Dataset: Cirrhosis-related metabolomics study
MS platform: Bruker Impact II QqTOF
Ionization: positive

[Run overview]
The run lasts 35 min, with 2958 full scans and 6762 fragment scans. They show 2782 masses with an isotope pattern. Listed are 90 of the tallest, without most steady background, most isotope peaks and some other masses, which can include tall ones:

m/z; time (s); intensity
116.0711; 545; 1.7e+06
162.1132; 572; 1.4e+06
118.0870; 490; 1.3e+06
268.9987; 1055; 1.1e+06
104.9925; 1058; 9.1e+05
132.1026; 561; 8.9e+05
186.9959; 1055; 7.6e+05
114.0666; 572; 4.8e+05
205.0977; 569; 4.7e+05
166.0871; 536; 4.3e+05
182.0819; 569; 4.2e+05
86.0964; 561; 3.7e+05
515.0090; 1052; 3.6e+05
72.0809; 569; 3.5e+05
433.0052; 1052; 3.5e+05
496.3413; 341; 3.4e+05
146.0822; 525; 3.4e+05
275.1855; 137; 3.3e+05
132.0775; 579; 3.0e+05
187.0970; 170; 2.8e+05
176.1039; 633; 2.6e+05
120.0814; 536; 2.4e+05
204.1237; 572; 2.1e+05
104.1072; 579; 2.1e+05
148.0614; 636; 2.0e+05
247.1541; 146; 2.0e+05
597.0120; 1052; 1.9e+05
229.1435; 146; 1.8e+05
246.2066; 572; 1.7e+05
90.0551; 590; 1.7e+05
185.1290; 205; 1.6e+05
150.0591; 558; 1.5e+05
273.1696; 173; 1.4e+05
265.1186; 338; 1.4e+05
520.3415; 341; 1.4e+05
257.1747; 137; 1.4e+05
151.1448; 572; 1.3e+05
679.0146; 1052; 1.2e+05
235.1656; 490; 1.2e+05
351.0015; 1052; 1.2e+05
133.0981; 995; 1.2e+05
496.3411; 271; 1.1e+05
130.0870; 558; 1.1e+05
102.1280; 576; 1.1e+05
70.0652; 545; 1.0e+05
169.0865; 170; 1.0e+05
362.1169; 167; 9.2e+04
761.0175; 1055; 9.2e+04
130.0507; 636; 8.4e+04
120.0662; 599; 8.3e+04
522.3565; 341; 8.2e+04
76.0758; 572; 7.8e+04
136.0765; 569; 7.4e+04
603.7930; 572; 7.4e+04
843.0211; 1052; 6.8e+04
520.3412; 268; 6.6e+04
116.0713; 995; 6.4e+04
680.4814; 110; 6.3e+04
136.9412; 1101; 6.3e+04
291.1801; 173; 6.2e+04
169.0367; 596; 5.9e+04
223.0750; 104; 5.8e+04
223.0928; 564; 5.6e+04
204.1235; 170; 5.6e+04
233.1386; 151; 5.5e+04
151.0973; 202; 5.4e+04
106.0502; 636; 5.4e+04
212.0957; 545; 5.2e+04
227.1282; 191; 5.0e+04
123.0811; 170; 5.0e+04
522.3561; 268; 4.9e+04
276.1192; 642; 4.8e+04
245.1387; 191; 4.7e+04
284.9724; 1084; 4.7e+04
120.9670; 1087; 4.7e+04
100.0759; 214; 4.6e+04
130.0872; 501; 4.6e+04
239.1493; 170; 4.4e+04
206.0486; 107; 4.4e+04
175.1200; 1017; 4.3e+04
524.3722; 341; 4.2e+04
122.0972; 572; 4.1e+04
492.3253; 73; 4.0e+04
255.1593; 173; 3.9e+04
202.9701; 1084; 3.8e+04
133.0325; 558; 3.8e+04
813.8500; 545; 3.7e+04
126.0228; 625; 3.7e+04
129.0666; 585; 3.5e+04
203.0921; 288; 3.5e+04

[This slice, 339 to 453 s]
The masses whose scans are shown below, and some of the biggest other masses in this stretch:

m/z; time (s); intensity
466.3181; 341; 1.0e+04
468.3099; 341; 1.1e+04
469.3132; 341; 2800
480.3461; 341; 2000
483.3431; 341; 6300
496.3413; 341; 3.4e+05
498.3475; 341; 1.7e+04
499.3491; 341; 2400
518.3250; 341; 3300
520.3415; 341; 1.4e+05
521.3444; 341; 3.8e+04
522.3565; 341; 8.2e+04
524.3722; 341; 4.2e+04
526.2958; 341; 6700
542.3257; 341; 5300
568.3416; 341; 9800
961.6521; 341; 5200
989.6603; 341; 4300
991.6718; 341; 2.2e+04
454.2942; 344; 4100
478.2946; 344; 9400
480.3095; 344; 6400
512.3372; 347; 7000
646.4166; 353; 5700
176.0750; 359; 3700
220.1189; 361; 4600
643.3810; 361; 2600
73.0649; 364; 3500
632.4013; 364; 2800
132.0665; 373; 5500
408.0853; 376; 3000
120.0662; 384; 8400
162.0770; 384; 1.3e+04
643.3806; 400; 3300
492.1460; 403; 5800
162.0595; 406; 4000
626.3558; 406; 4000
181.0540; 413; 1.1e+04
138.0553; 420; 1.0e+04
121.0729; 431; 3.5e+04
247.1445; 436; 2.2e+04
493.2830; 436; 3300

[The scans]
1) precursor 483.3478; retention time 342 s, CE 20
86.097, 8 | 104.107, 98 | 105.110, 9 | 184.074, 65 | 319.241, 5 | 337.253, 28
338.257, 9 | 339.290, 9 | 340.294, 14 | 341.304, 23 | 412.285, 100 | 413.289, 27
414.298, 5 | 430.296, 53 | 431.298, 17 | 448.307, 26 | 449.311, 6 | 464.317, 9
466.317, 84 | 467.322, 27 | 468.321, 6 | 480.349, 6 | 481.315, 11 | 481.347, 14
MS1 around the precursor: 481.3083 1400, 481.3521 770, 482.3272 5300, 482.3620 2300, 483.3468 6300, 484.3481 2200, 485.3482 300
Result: By mass alone: 104.107 C5H14NO+, 86.097 C5H12N+. Possible markers: 104.107 (choline). Tentative formulas, best first: C26H47N2O6+ 0.17. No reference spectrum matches.

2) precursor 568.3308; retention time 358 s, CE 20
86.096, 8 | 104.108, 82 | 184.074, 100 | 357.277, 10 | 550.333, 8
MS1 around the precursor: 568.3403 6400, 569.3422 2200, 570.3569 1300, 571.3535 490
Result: By mass alone: 104.108 C5H14NO+, 86.096 C5H12N+. Possible markers: 104.108 (choline). Tentative formulas, best first: C33H46NO7+ 0.16. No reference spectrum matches.

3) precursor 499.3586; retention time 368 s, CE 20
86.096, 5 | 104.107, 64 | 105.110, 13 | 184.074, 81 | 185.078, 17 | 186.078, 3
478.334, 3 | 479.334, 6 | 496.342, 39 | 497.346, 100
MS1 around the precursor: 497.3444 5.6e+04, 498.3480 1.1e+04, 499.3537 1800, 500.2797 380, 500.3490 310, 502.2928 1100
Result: By mass alone: 104.107 C5H14NO+, 86.096 C5H12N+. Possible markers: 104.107 (choline). No formula scored well. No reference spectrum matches.

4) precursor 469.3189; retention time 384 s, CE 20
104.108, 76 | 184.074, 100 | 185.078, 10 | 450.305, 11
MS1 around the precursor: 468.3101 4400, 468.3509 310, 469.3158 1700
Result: Best ion formula, uncertain: C22H47NO7P+. What was isolated is the M+1 isotope of that ion. Estimated probability 0.65.

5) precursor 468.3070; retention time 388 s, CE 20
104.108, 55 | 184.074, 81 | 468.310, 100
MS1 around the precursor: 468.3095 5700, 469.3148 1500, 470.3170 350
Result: The ion is C22H47NO7P+. Estimated probability 1.00. Class: Glycerophospholipids.
Peak assignments: 104.108 = C5H14NO+; 184.074 = C5H15NO4P+; 468.310 = precursor

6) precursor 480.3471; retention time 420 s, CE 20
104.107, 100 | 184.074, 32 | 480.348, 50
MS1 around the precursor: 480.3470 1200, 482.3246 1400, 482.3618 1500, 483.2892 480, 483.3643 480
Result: The ion is C24H51NO6P+. Estimated probability 1.00. Class: Glycerophospholipids.
Peak assignments: 104.107 = C5H14NO+; 184.074 = C5H15NO4P+; 480.348 = precursor

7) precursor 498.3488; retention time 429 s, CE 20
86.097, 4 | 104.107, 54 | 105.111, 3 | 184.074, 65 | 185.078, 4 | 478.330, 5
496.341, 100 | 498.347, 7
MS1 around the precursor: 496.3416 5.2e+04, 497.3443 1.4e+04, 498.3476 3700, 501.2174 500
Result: Best ion formula, uncertain: C24H51NO7P+. What was isolated is the M+2 isotope of that ion. Estimated probability 0.71.

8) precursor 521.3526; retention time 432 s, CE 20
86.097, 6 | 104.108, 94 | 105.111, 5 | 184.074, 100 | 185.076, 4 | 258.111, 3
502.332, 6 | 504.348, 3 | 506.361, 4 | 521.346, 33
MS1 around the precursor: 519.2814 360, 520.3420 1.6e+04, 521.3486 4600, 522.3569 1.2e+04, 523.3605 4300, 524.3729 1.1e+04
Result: By mass alone: 104.108 C5H14NO+, 86.097 C5H12N+. Possible markers: 104.108 (choline). No formula scored well. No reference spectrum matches.

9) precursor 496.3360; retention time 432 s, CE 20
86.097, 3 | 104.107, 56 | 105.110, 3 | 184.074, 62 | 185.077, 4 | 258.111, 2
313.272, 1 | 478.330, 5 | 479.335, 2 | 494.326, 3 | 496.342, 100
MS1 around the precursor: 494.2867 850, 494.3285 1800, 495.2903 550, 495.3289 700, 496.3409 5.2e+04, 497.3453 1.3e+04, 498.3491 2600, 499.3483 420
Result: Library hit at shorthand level: LPC 16:0 | C24H51NO7P | [M]+. The spectrum gives chain length, not branching or attachment site. Belongs to lysophosphatidylcholine.
Peak assignments: 86.097 = C5H12N+; 104.107 = C5H14NO+; 184.074 = C5H15NO4P+; 313.272 = C19H37O3+; 478.330 = C24H49NO6P+ (H2O lost); 496.342 = precursor

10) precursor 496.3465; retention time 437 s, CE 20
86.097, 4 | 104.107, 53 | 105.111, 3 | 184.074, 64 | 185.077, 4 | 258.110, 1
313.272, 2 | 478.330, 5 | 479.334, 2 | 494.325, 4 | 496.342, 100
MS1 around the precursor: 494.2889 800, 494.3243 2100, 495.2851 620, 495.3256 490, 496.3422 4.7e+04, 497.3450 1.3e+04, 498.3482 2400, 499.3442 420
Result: The ion is C24H51NO7P+. Estimated probability 0.99. Class: Glycerophospholipids.
Peak assignments: 86.097 = C5H12N+; 104.107 = C5H14NO+; 184.074 = C5H15NO4P+; 478.330 = C24H49NO6P+ (H2O lost); 496.342 = precursor

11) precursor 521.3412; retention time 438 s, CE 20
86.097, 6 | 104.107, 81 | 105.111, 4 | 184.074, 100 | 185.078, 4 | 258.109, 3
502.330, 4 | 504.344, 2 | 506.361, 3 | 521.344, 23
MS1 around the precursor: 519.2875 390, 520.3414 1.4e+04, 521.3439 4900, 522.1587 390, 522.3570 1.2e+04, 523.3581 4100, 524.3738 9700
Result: Tentatively the lipid LPC 18:2 (C26H50NO7P, [M+H]+). What was isolated is the M+1 isotope of that ion. Estimated probability 0.63.

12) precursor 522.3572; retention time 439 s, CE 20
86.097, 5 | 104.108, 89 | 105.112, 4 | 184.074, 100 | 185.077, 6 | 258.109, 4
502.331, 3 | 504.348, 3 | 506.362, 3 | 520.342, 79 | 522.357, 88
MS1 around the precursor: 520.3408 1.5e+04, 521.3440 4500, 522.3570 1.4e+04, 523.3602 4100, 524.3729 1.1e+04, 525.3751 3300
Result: [M+H]+ of LPC 18:1, C26H52NO7P (rule-based lipid annotation). The chain is known only by its carbons and double bonds.
Peak assignments: 86.097 = C5H12N+; 104.108 = C5H14NO+; 258.109 = C8H21NO6P+; 522.357 = precursor

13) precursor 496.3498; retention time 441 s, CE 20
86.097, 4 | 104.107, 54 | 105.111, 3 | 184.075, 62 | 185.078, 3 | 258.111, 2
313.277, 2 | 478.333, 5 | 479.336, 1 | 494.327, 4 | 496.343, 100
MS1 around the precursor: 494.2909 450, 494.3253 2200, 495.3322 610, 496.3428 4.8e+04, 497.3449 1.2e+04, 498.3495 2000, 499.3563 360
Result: By mass alone: 104.107 C5H14NO+, 86.097 C5H12N+. Possible markers: 104.107 (choline). No formula scored well. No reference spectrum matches.

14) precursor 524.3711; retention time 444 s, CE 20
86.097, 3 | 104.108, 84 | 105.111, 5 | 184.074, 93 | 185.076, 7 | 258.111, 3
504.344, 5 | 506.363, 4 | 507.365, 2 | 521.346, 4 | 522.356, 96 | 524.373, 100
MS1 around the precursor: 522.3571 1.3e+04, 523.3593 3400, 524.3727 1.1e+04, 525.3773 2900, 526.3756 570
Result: Lipid: LPC 18:0 (C26H54NO7P, [M+H]+). Branching and the place of the chain on the backbone are not determined.
Peak assignments: 104.108 = C5H14NO+; 184.074 = C5H15NO4P+; 506.363 = C26H53NO6P+ (H2O lost); 524.373 = precursor

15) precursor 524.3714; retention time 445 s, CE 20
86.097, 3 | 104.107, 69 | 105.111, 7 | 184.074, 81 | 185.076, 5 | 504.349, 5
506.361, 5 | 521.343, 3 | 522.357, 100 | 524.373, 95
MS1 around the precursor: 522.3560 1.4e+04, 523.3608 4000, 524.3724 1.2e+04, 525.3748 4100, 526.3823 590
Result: Fragments are those of a lysophosphatidylcholine. Mass fits LPC 18:0, C26H54NO7P, as [M+H]+. Branching and the place of the chain on the backbone are not determined.
Peak assignments: 104.107 = C5H14NO+; 506.361 = C26H53NO6P+ (H2O lost); 524.373 = precursor

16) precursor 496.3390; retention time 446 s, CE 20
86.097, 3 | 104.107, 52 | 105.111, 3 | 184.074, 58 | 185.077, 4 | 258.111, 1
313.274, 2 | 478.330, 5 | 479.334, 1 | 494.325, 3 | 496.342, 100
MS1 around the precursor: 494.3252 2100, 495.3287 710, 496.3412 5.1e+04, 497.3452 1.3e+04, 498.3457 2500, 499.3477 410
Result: lysophosphatidylcholine; LPC 16:0; C24H50NO7P; [M+H]+.
Peak assignments: 86.097 = C5H12N+; 104.107 = C5H14NO+; 184.074 = C5H15NO4P+; 478.330 = C24H49NO6P+ (H2O lost); 496.342 = precursor

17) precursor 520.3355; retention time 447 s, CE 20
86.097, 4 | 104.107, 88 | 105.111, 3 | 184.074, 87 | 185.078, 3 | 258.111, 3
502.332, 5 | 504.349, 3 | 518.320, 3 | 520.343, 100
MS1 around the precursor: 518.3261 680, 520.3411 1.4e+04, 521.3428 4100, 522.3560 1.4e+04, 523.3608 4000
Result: LPC 18:2, C26H50NO7P, [M+H]+ (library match). Belongs to lysophosphatidylcholine.
Peak assignments: 86.097 = C5H12N+; 104.107 = C5H14NO+; 184.074 = C5H15NO4P+; 502.332 = C26H49NO6P+ (H2O lost); 520.343 = precursor

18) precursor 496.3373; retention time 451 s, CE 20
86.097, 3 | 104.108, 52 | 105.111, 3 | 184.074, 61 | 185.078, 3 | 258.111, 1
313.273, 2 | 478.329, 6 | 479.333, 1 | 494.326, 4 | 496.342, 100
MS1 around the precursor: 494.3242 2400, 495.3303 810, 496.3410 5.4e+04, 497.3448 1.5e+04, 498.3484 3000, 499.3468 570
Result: Lipid LPC 16:0 (C24H51NO7P, [M]+), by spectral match. (lysophosphatidylcholine).
Peak assignments: 86.097 = C5H12N+; 104.108 = C5H14NO+; 313.273 = C19H37O3+; 478.329 = C24H49NO6P+ (H2O lost); 496.342 = precursor

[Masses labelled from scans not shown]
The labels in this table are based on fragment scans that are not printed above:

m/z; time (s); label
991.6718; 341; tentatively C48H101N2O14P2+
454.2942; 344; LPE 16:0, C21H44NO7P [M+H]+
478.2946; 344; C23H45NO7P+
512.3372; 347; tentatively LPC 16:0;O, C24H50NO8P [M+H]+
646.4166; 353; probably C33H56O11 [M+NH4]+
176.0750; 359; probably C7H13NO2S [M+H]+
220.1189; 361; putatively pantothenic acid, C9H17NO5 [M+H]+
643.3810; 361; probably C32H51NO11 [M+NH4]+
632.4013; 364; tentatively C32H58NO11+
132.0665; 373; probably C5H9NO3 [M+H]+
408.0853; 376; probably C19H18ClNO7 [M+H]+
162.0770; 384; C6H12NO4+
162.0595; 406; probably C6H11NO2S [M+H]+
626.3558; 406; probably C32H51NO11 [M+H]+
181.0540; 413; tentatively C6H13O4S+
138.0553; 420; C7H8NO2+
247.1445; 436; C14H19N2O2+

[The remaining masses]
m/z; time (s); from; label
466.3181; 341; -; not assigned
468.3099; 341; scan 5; C22H47NO7P+
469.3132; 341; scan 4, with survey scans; probably an isotope peak of 466.3181
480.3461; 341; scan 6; C24H51NO6P+
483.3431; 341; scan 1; not assigned
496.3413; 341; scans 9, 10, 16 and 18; putatively LPC 16:0, C24H51NO7P [M]+
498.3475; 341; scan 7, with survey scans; probably an isotope peak of 496.3413
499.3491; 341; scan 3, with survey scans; probably an isotope peak of 496.3413
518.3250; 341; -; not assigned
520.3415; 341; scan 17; putatively LPC 18:2, C26H50NO7P [M+H]+
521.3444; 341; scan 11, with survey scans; probably an isotope peak of 520.3415
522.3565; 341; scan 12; LPC 18:1, C26H52NO7P [M+H]+
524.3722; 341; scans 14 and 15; LPC 18:0, C26H54NO7P [M+H]+
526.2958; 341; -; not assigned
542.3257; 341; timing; probably [M+Na]+ of the molecule that gives 520.3415 (putatively LPC 18:2)
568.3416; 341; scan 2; not assigned
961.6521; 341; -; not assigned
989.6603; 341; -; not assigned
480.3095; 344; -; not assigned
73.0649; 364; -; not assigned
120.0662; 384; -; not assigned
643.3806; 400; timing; probably [M+NH4]+ of the molecule that gives 626.3558 (C32H51NO11)
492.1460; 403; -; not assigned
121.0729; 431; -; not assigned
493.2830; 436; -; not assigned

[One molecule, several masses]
- At 341 s, 2 masses probably come from one molecule, putatively LPC 18:2 (C26H50NO7P): 520.3415 [M+H]+ and 542.3257 [M+Na]+.
- At 406 s, 2 masses probably come from one molecule, C32H51NO11: 626.3558 [M+H]+ and 643.3806 [M+NH4]+.